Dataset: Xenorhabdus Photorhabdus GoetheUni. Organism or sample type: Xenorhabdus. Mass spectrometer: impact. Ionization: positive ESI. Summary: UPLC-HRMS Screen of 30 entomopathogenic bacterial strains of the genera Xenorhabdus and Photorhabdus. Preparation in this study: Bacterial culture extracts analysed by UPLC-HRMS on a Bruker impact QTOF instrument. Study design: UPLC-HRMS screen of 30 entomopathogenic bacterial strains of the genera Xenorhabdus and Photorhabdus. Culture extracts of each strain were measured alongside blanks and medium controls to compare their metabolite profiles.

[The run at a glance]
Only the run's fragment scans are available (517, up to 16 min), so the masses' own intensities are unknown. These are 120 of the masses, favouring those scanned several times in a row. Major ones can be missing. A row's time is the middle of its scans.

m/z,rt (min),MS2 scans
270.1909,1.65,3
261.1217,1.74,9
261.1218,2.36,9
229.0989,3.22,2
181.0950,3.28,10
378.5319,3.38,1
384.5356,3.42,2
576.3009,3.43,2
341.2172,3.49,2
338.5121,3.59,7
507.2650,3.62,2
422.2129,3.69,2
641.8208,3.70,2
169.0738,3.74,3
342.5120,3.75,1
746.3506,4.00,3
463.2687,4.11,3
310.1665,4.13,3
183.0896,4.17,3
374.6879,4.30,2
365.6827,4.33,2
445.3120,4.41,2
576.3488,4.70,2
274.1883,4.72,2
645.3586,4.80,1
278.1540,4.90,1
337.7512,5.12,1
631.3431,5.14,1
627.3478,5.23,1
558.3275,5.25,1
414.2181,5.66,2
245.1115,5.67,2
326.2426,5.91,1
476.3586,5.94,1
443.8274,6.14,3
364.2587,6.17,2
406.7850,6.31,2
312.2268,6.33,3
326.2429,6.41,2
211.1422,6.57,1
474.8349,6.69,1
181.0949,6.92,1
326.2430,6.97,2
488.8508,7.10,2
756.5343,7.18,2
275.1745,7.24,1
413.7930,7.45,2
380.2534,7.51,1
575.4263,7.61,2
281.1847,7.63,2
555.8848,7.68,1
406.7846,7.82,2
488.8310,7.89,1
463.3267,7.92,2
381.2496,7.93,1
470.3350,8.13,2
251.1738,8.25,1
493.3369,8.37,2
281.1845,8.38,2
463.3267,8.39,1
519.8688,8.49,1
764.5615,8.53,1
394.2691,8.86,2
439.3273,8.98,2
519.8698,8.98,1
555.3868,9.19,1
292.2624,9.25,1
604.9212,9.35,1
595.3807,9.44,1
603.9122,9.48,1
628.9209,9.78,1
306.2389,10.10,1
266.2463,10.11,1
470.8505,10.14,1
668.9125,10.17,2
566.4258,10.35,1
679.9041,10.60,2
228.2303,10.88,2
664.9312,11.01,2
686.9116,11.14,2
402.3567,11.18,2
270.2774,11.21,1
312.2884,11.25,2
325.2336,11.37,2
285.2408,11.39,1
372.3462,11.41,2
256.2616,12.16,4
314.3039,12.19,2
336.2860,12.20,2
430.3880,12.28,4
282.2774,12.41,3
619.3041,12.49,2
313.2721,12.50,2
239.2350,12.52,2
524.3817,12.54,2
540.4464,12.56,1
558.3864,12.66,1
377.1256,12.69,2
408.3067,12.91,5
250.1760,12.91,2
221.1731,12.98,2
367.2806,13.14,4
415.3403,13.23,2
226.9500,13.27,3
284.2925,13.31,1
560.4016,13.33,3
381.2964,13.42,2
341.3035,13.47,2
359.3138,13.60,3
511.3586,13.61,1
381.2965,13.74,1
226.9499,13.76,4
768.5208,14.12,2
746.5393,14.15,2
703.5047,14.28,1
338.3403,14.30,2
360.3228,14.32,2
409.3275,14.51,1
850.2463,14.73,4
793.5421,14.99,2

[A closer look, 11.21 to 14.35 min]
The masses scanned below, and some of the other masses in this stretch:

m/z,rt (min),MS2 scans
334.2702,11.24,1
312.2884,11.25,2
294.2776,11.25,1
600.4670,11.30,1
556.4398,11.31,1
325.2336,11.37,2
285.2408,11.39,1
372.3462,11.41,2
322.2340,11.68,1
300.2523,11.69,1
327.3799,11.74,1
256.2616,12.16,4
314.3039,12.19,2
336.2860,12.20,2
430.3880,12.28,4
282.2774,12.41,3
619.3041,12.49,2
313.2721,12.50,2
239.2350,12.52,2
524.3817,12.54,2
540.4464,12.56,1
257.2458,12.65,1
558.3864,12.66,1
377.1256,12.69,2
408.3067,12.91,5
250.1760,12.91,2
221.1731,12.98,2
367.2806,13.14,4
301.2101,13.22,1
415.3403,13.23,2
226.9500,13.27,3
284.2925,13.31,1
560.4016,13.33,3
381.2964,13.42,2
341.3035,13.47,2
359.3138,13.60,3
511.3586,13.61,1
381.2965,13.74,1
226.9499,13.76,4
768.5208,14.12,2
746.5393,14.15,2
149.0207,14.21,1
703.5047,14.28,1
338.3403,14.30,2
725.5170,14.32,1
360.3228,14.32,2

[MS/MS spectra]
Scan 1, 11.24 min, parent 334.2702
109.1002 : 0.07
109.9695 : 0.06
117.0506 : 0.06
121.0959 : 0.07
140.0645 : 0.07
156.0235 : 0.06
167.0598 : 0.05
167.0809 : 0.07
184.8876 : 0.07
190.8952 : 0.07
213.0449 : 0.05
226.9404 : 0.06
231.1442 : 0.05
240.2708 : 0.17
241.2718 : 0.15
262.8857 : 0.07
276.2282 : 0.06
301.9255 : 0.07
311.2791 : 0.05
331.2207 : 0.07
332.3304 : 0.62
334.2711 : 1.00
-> Best ion formula, uncertain: C19H37NNaO2+. Another ion of the same compound would help confirm this.

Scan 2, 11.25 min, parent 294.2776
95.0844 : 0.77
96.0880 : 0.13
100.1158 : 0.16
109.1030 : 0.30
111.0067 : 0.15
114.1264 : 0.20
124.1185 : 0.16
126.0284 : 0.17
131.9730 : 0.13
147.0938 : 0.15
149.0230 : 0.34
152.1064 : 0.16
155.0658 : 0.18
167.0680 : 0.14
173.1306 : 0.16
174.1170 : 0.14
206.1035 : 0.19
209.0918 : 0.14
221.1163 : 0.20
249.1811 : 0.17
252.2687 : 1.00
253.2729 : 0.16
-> Best ion formula, uncertain: C19H36NO+. Much of the strong signal is not assigned to this ion.

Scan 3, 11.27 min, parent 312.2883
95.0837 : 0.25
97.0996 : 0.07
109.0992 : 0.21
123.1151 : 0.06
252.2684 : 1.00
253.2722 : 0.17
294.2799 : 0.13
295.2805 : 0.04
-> Best ion formula, uncertain: C19H38NO2+. A better scan would help confirm this. Estimated probability 0.72.
Fragment ions:
  m/z 95.0837 C7H11+
  m/z 97.0996 C7H13+
  m/z 109.0992 C8H13+
  m/z 123.1151 C9H15+
  m/z 252.2684 C17H34N+ loss of C2H4O2

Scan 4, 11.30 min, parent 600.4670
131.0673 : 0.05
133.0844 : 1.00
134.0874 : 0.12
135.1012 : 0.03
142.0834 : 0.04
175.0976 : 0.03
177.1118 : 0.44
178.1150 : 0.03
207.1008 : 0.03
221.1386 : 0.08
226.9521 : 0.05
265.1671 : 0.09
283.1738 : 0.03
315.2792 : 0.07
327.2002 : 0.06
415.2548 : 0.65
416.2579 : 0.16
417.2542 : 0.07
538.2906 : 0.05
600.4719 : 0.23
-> Tentatively Polidocanol, CCCCCCCCCCCCOCCOCCOCCOCCOCCOCCOCCOCCOCCO or a related isomer (C30H62O10, [M+NH4]+). Estimated probability 0.67. Class: Organooxygen compounds.
Fragment ions:
  m/z 131.0673 C6H11O3+
  m/z 133.0844 C6H13O3+
  m/z 177.1118 C8H17O4+
  m/z 327.2002 C14H31O8+

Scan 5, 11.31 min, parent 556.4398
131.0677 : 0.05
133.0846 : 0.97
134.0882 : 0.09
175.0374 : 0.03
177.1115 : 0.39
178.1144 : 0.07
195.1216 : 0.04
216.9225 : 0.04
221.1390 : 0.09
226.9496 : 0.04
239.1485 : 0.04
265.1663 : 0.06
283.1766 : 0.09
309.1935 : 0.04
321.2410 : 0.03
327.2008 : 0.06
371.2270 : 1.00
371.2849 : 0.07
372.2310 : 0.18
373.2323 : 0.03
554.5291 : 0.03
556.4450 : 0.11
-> Tentatively Octaethylene glycol monododecyl ether, CCCCCCCCCCCCOCCOCCOCCOCCOCCOCCOCCOCCO or a related isomer (C28H58O9, [M+NH4]+). Estimated probability 0.64. Class: Organooxygen compounds.
Fragment ions:
  m/z 131.0677 C6H11O3+
  m/z 133.0846 C6H13O3+
  m/z 177.1115 C8H17O4+
  m/z 239.1485 C10H23O6+
  m/z 327.2008 C14H31O8+
  m/z 371.2270 C16H35O9+

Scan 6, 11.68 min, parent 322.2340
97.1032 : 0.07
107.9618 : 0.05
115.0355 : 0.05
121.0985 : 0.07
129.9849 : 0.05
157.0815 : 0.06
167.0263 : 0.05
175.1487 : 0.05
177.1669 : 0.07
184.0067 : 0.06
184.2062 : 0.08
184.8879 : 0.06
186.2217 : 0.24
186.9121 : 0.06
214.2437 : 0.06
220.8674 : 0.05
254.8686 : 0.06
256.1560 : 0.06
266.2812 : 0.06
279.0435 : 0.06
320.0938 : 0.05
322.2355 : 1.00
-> Ion formula C17H33NNaO3+; adduct and structure open. Another ion of the same compound would help confirm this.

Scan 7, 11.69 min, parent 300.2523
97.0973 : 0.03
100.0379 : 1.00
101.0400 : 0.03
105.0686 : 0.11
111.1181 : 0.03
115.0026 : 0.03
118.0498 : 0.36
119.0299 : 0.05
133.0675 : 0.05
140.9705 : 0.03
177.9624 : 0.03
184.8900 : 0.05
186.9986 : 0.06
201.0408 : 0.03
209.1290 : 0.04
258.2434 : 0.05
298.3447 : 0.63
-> Best ion formula, uncertain: C17H34NO3+. A better scan would help confirm this. Estimated probability 0.76.
Fragment ions:
  m/z 100.0379 C4H6NO2+
  m/z 105.0686 C8H9+
  m/z 118.0498 C4H8NO3+

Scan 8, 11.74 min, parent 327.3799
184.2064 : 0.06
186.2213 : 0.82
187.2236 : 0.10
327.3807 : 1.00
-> Ion formula C22H48N+; adduct and structure open. Estimated probability 0.98. Class: Organonitrogen compounds. What was isolated is the M+1 isotope of that ion.

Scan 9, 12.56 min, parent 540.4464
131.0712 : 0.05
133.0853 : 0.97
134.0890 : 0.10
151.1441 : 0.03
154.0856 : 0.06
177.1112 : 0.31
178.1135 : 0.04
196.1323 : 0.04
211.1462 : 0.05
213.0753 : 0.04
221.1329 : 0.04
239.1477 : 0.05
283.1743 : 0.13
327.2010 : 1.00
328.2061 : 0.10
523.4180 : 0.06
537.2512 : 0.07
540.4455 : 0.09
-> Ion C28H62NO8+, likely [M+NH4]+ of C28H58O8; structure open. Estimated probability 0.81. Class: Organooxygen compounds.
Ranked candidates for C28H58O8 [M+NH4]+:
  CCCCCCCCCCCCCCOCCOCCOCCOCCOCCOCCOCCO 51%
  CCCCCCCCCCCCC(C)OCCOCCOCCOCCOCCOCCOCCO (in silico) 3%
  none of these 46%
Fragment ions:
  m/z 154.0856 C8H12NO2+
  m/z 211.1462 C16H19+
  m/z 239.1477 C10H23O6+
  m/z 283.1743 C12H27O7+
  m/z 327.2010 C14H31O8+
  m/z 523.4180 C28H59O8+ loss of NH3
  m/z 540.4455 precursor

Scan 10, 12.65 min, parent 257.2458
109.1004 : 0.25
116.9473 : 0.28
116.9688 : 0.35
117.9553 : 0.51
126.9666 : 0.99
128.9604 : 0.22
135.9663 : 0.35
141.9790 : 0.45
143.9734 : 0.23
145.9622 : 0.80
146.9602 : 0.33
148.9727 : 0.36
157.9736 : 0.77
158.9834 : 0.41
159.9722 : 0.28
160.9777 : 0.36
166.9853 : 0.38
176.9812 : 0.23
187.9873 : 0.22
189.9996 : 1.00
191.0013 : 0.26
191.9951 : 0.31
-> Best ion formula, uncertain: C16H33O2+. Another ion of the same compound would help confirm this. Much of the strong signal is not assigned to this ion.

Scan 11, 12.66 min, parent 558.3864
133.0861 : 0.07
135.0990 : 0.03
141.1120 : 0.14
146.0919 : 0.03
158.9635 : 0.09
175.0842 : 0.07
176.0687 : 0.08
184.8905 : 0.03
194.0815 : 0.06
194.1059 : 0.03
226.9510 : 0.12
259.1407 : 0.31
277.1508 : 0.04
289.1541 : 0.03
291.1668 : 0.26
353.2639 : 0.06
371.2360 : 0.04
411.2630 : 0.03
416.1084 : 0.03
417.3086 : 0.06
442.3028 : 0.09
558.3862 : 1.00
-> By mass alone: 135.0990 C6H15O3+.

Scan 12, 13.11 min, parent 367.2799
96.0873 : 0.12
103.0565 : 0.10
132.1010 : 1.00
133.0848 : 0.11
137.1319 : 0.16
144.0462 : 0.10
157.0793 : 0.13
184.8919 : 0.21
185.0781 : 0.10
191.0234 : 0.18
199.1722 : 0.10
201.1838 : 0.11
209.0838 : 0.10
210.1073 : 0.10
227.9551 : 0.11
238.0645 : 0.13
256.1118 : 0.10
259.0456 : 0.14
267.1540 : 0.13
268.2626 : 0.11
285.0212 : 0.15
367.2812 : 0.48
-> By mass alone: 137.1319 C10H17+.

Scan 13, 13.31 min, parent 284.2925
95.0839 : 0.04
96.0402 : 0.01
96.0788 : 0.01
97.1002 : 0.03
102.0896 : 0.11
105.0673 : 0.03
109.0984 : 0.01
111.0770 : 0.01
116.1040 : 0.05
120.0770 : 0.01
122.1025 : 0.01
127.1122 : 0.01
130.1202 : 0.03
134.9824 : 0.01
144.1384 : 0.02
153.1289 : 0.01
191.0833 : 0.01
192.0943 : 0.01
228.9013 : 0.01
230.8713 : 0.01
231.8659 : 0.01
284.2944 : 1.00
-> Best ion formula, uncertain: C18H38NO+. Estimated probability 0.86.
Ranked candidates for C18H37NO [M+H]+:
  Dodecanamide, N-hexyl-, CCCCCCCCCCCC(=O)NCCCCCC 7%
  N-ethylpalmitamide, CCCCCCCCCCCCCCCC(=O)NCC 4%
  none of these 89%
Fragment ions:
  m/z 95.0839 C7H11+
  m/z 96.0788 C6H10N+
  m/z 97.1002 C7H13+
  m/z 102.0896 C5H12NO+
  m/z 109.0984 C8H13+
  m/z 127.1122 C8H15O+
  m/z 130.1202 C7H16NO+
  m/z 144.1384 C8H18NO+
  m/z 284.2944 precursor

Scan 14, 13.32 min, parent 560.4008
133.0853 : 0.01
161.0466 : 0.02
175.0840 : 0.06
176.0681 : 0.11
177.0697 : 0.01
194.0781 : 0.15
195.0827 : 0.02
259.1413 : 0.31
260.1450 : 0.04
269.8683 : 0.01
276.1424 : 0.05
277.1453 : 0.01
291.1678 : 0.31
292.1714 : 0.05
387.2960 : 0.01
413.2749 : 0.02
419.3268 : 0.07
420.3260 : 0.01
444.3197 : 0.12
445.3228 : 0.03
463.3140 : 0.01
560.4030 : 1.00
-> Tentative formulas, best first: C30H59NO6P+, score 0.16.

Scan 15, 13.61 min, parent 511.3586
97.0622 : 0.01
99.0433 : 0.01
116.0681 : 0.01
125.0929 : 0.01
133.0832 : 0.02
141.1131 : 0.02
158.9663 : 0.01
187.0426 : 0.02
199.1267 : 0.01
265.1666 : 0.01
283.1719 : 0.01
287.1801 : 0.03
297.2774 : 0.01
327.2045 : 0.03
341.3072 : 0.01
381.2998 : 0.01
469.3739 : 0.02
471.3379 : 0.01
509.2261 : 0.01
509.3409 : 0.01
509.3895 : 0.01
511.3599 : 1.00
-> By mass alone: 116.0681 C5H10NO2+.

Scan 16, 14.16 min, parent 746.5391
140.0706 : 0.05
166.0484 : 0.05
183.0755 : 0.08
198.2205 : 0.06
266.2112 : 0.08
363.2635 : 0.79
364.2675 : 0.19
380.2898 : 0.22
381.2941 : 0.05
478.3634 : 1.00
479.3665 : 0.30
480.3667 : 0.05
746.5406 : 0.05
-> Tentative formulas, best first: C40H76NO11+, score 0.25.

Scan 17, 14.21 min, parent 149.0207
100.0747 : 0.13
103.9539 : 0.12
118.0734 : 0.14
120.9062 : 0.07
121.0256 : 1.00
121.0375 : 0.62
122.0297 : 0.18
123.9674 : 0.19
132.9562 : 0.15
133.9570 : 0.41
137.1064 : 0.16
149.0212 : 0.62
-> Mass differences fit CO to 121.0256.

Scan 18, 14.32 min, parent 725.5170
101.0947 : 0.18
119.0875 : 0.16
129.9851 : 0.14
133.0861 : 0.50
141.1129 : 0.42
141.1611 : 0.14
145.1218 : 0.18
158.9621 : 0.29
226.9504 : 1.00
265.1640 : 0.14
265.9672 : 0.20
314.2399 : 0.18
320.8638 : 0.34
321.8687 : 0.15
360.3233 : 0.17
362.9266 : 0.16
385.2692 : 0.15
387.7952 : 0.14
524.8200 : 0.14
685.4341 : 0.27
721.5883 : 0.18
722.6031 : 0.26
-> By mass alone: 141.1611 C10H21+.

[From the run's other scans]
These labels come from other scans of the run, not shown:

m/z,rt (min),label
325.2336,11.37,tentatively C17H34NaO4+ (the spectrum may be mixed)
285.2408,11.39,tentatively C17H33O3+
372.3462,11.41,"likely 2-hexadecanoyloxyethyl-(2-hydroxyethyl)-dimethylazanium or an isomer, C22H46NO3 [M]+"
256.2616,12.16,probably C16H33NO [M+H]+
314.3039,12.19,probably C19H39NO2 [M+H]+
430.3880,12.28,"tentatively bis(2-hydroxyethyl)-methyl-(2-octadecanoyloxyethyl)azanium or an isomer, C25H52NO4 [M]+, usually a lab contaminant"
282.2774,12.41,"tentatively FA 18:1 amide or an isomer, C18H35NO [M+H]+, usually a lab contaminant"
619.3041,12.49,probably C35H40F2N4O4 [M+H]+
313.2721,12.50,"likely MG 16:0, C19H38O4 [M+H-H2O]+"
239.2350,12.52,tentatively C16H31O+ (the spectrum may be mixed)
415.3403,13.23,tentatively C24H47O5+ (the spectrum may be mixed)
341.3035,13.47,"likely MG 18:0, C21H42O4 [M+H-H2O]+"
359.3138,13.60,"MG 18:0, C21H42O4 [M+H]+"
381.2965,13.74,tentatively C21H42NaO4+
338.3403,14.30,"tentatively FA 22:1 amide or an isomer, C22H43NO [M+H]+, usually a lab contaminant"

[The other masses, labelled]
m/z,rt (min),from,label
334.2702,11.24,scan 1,tentatively C19H37NNaO2+
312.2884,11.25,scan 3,tentatively C19H38NO2+
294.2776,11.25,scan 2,tentatively C19H36NO+ (the spectrum may be mixed)
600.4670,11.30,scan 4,"tentatively Polidocanol or an isomer, C30H62O10 [M+NH4]+, usually a lab contaminant"
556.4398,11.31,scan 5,"tentatively Octaethylene glycol monododecyl ether or an isomer, C28H58O9 [M+NH4]+, usually a lab contaminant"
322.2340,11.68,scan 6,probably C17H33NNaO3+
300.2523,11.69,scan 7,tentatively C17H34NO3+
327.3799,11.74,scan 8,perhaps an isotope peak of C22H48N+
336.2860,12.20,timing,probably [M+Na]+ of the molecule that gives 314.3039 (C19H39NO2)
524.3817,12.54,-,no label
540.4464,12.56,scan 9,probably C28H58O8 [M+NH4]+
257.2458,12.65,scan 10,tentatively C16H33O2+ (the spectrum may be mixed)
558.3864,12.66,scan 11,no label
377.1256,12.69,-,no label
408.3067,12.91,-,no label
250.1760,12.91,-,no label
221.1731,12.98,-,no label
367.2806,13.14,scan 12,no label
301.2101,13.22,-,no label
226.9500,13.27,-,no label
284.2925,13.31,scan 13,tentatively C18H38NO+
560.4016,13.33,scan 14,no label
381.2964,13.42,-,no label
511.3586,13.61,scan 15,no label
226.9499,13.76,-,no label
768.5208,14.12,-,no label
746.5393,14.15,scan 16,no label
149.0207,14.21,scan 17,no label
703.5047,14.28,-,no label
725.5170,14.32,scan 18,no label
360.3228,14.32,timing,"probably [M+Na]+ of the molecule that gives 338.3403 (tentatively FA 22:1 amide or an isomer), usually a lab contaminant"

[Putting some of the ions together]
- At 12.19 min, 2 masses probably come from one molecule, C19H39NO2: 314.3039 [M+H]+ and 336.2860 [M+Na]+.
- At 14.30 min, 2 masses probably come from one molecule, tentatively FA 22:1 amide or an isomer (C22H43NO), usually a lab contaminant: 338.3403 [M+H]+ and 360.3228 [M+Na]+.